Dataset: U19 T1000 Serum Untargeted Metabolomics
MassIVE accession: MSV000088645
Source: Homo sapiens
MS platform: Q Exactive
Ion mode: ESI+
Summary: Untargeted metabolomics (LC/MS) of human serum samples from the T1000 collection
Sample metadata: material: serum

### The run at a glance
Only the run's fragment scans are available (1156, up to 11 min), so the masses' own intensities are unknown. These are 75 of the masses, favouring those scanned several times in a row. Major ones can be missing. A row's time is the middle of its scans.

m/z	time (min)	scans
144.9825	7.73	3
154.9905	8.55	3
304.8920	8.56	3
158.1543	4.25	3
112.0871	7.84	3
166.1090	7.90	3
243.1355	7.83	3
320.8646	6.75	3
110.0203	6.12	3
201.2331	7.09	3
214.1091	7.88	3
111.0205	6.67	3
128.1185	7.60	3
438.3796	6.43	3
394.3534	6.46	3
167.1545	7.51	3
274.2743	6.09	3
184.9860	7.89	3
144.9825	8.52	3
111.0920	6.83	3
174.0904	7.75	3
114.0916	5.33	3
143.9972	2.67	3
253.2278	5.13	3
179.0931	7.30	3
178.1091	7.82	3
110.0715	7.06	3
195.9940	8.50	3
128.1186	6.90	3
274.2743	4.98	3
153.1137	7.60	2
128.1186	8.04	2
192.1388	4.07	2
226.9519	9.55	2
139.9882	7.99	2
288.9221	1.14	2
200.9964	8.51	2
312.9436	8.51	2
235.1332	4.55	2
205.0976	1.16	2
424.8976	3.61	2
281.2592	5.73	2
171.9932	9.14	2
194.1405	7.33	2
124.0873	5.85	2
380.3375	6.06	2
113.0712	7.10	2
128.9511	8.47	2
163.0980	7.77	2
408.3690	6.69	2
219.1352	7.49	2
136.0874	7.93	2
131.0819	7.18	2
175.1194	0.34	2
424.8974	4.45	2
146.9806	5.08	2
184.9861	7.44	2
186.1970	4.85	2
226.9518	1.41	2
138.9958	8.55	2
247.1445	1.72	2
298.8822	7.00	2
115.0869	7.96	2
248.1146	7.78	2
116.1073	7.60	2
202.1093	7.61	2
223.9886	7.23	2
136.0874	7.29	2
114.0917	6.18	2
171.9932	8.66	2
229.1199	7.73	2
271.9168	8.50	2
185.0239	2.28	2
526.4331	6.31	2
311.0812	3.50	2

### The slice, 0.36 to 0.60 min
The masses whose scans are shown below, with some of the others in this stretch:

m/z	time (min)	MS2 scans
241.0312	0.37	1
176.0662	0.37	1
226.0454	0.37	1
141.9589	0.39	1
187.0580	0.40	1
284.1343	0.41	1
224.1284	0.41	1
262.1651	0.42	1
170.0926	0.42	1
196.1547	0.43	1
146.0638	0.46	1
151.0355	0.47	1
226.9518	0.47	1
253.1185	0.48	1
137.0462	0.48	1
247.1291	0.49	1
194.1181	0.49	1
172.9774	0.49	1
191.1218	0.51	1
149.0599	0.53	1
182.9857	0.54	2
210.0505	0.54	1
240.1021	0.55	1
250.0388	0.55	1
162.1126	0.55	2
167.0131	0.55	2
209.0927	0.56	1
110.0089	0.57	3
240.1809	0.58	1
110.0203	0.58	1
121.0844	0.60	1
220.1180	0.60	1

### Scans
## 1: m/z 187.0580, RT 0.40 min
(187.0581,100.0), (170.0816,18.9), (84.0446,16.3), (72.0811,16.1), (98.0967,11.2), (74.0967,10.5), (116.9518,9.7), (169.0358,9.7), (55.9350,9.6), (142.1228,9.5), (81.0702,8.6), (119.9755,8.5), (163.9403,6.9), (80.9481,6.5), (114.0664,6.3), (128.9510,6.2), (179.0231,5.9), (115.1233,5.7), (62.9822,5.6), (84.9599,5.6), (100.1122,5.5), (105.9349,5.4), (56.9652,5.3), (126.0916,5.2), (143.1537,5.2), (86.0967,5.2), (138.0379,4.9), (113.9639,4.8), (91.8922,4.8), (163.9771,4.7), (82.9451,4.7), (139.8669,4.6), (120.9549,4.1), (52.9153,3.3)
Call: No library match. No formula scored well. Low-mass fragments fit 114.0664 C4H8N3O+, 84.0446 C4H6NO+. Often a marker: 84.0446 (glutamate or glutamine fragment); isomers are possible.

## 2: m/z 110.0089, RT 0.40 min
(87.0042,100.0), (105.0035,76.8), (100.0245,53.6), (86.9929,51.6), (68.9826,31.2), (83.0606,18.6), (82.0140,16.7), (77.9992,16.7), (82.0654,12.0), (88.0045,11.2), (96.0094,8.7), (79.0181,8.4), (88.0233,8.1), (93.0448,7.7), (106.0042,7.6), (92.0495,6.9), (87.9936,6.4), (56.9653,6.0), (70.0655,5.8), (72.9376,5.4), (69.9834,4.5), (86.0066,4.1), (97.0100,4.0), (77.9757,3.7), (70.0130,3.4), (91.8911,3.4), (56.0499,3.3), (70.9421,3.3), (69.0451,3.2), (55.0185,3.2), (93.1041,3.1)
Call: Reads as magnesium adduct ion (MgC3H4NO2+). Estimated probability 0.83.

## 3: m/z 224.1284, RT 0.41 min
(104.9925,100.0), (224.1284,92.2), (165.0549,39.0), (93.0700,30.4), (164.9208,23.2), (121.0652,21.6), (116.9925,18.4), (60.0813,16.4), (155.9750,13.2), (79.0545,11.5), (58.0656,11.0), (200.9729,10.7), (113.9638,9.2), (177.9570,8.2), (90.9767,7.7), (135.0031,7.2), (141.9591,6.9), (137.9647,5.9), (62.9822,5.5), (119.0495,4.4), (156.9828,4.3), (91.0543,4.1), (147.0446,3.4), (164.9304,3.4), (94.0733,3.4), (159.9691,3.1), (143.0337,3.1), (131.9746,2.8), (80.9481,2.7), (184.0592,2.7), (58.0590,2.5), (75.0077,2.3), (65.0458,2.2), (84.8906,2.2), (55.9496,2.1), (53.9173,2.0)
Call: Ion formula probably C12H18NO3+.

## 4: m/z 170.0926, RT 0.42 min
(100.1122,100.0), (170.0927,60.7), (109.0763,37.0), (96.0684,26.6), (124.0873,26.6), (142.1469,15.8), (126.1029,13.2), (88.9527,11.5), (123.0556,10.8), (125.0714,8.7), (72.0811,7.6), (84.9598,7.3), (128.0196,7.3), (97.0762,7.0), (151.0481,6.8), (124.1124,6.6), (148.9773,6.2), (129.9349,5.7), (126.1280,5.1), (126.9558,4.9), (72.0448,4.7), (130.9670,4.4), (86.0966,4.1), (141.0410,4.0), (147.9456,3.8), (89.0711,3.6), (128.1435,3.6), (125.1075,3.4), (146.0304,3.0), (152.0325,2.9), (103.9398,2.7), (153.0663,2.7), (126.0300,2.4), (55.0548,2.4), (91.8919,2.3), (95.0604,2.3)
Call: Composition C7H12N3O2+; not identified further.

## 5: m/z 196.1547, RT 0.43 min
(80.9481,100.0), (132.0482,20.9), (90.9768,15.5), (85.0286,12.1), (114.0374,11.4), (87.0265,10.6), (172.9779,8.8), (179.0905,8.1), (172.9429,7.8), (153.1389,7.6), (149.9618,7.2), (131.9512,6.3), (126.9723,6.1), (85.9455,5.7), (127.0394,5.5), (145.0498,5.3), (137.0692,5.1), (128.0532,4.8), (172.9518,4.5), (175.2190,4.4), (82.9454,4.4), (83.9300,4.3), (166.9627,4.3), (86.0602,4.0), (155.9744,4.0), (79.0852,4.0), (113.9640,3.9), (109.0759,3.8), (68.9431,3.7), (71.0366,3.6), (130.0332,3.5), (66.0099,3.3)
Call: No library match. No formula scored well. Low-mass fragments fit 153.1389 C9H17N2+.

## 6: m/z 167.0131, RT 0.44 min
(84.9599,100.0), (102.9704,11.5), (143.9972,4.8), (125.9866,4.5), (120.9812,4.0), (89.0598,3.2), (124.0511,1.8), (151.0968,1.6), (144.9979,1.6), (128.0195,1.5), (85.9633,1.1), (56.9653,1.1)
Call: Likely inorganic or metal-containing ion. Estimated probability 0.80.

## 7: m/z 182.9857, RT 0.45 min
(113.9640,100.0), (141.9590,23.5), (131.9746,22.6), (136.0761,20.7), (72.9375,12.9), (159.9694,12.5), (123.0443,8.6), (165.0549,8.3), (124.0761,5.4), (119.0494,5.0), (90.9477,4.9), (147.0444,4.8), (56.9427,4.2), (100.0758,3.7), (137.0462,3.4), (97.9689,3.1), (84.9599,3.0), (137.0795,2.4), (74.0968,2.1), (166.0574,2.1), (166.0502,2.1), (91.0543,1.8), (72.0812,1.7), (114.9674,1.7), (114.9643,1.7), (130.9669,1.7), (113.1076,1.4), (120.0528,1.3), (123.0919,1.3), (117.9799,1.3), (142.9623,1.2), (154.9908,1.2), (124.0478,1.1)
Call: Reads as iron adduct ion (FeC5H7N2O2+). Estimated probability 0.77.

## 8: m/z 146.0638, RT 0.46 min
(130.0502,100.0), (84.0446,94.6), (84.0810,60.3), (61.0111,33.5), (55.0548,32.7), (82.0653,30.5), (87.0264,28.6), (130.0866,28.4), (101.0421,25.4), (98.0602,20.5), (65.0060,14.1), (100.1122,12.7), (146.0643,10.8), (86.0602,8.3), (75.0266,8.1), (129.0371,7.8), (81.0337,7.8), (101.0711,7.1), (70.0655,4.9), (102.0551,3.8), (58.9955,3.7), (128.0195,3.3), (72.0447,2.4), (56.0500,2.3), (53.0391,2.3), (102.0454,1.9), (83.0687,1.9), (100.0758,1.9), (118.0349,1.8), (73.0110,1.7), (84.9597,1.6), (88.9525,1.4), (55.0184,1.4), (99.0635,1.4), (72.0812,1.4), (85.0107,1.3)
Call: Ion formula probably C6H12NOS+. Estimated probability 0.70.
Candidates for C6H11NOS [M+H]+, with the chance of each: 5-methylsulfinylpentyl nitrile, C[S+]([O-])CCCCC#N: 13%; none of these: 87%
Fragment ions: m/z 55.0548 C4H7+ (loss of C2H5NOS); m/z 61.0111 C2H5S+ (loss of C4H7NO); m/z 65.0060 CH5OS+ (loss of C5H7N); m/z 70.0655 C4H8N+ (loss of C2H4OS); m/z 75.0266 C3H7S+ (loss of C3H5NO); m/z 81.0337 C5H5O+; m/z 82.0653 C5H8N+ (loss of CH4OS); m/z 84.0446 C4H6NO+ (loss of C2H6S); m/z 84.0810 C5H10N+ (loss of CH2OS); m/z 86.0602 C4H8NO+ (loss of C2H4S); m/z 87.0264 C4H7S+ (loss of C2H5NO); m/z 98.0602 C5H8NO+ (loss of CH4S); m/z 101.0421 C5H9S+ (loss of CH3NO); m/z 129.0371 C6H9OS+ (loss of NH3); m/z 146.0643 precursor

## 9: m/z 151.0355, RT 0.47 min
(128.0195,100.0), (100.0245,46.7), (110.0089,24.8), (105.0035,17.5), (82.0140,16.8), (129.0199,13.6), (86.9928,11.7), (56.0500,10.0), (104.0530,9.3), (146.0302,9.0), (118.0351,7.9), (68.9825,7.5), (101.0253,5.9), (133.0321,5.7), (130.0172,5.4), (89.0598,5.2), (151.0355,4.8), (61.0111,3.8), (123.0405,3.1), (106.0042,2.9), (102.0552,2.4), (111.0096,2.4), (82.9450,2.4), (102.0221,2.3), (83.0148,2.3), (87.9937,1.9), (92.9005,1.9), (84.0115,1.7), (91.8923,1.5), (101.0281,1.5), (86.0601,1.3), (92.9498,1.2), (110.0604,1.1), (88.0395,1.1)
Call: Reads as magnesium adduct ion (MgC5H7N2O2+). Estimated probability 0.79.

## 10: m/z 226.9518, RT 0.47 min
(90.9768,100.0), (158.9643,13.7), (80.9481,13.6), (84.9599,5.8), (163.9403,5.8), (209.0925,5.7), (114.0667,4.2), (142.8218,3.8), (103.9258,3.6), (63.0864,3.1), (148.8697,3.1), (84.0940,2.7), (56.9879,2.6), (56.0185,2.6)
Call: Likely salt cluster ion. Estimated probability 0.97.

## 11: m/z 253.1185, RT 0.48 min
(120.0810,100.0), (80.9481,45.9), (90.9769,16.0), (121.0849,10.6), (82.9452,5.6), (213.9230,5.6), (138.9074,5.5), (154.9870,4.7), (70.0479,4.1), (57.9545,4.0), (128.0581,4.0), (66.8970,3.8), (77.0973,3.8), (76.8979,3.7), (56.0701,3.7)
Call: Likely H-Phe-Ser-OH, NC(Cc1ccccc1)C(=O)NC(CO)C(=O)O or a close isomer (C12H16N2O4, [M+H]+). Estimated probability 0.72. Likely class: Carboxylic acids and derivatives.
Fragment ions: m/z 120.0810 C8H10N+

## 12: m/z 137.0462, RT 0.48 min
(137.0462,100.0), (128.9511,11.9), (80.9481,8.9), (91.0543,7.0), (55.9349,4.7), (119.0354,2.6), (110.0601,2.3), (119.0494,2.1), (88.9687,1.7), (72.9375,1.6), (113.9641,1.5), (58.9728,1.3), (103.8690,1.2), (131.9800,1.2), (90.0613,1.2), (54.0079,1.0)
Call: Composition C5H5N4O+; not identified further. This scan alone may not settle the call.

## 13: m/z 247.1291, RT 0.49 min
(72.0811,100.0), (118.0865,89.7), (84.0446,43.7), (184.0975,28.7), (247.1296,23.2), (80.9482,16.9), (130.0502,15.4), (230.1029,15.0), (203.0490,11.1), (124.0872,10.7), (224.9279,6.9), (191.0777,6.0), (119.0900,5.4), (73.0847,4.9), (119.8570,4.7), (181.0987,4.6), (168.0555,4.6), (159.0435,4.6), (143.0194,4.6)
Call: [M+H]+ of C10H18N2O5; best candidate, uncertain: gamma-glutamylvaline, CC(C)C(NC(=O)CCC(N)C(=O)O)C(=O)O. Estimated probability 0.69. Likely class: Carboxylic acids and derivatives.
Candidates for C10H18N2O5 [M+H]+, with the chance of each: gamma-glutamylvaline, CC(C)C(NC(=O)CCC(N)C(=O)O)C(=O)O: 69%; 2-amino-5-[[(1S)-1-carboxybutyl]amino]-5-oxopentanoic acid, CCCC(NC(=O)CCC(N)C(=O)O)C(=O)O: 4%; none of these: 27%
Fragment ions: m/z 72.0811 C4H10N+; m/z 84.0446 C4H6NO+; m/z 118.0865 C5H12NO2+; m/z 130.0502 C5H8NO3+; m/z 184.0975 C9H14NO3+ (loss of CH5NO2); m/z 230.1029 C10H16NO5+ (loss of NH3); m/z 247.1296 precursor

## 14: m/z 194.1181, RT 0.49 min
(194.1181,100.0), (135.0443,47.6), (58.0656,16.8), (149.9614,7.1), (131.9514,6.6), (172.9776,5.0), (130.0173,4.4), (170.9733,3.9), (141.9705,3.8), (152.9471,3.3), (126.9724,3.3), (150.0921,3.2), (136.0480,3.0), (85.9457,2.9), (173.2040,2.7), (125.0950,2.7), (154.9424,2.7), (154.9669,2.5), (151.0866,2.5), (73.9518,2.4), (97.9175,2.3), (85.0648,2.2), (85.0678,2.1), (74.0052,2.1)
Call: Ion formula probably C11H16NO2+. Estimated probability 0.66.
Candidates for C11H16NO2 [M]+, with the chance of each: (3-carboxyphenyl)methyl-trimethylazanium, C[N+](C)(C)Cc1cccc(C(=O)O)c1: 39%; (4-carboxyphenyl)methyl-trimethylazanium, C[N+](C)(C)Cc1ccc(C(=O)O)cc1: 5%; none of these: 56%
Fragment ions: m/z 58.0656 C3H8N+; m/z 85.0648 C5H9O+; m/z 135.0443 C8H7O2+ (loss of C3H9N); m/z 150.0921 C9H12NO+ (loss of C2H4O); m/z 194.1181 precursor

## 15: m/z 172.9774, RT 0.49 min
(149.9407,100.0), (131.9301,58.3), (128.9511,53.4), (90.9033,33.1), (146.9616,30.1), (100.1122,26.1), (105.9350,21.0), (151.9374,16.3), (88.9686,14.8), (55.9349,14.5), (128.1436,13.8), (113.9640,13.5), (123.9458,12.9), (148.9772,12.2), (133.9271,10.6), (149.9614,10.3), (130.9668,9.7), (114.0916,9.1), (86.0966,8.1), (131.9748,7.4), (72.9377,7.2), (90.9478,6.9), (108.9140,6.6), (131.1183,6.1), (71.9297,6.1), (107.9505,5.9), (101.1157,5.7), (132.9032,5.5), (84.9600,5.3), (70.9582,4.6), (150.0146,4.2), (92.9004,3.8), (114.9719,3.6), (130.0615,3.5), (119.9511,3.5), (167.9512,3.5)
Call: Likely inorganic or metal-containing ion. Estimated probability 0.80.

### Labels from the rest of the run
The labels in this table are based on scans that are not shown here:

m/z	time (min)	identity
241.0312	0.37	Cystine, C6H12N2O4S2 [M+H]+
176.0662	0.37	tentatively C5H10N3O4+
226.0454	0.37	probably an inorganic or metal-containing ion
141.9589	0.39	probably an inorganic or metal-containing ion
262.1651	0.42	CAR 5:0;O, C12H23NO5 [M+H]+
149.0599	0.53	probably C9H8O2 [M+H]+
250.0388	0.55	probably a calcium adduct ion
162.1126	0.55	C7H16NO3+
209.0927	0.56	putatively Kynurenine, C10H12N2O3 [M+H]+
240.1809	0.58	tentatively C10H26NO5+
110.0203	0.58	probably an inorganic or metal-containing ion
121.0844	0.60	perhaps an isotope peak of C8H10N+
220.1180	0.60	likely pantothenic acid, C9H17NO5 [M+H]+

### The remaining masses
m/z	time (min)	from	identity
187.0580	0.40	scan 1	unknown
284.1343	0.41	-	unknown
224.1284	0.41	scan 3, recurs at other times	tentatively C12H18NO3+ (perhaps background, or a peak's tail)
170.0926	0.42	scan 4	probably C7H12N3O2+
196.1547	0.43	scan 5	unknown
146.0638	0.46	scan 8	tentatively C6H12NOS+
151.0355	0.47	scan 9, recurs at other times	probably a magnesium adduct ion (perhaps background, or a peak's tail)
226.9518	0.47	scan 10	probably a salt cluster ion
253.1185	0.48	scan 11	likely H-Phe-Ser-OH or an isomer, C12H16N2O4 [M+H]+
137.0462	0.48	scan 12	probably C5H5N4O+
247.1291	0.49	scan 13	tentatively gamma-glutamylvaline, C10H18N2O5 [M+H]+
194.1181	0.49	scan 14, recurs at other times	tentatively C11H16NO2+ (perhaps background, or a peak's tail)
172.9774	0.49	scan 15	probably an inorganic or metal-containing ion
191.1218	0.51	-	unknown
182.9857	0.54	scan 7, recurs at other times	probably an iron adduct ion (perhaps background, or a peak's tail)
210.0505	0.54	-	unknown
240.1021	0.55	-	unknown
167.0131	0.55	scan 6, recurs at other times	probably an inorganic or metal-containing ion (perhaps background, or a peak's tail)
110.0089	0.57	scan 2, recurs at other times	probably a magnesium adduct ion (perhaps background, or a peak's tail)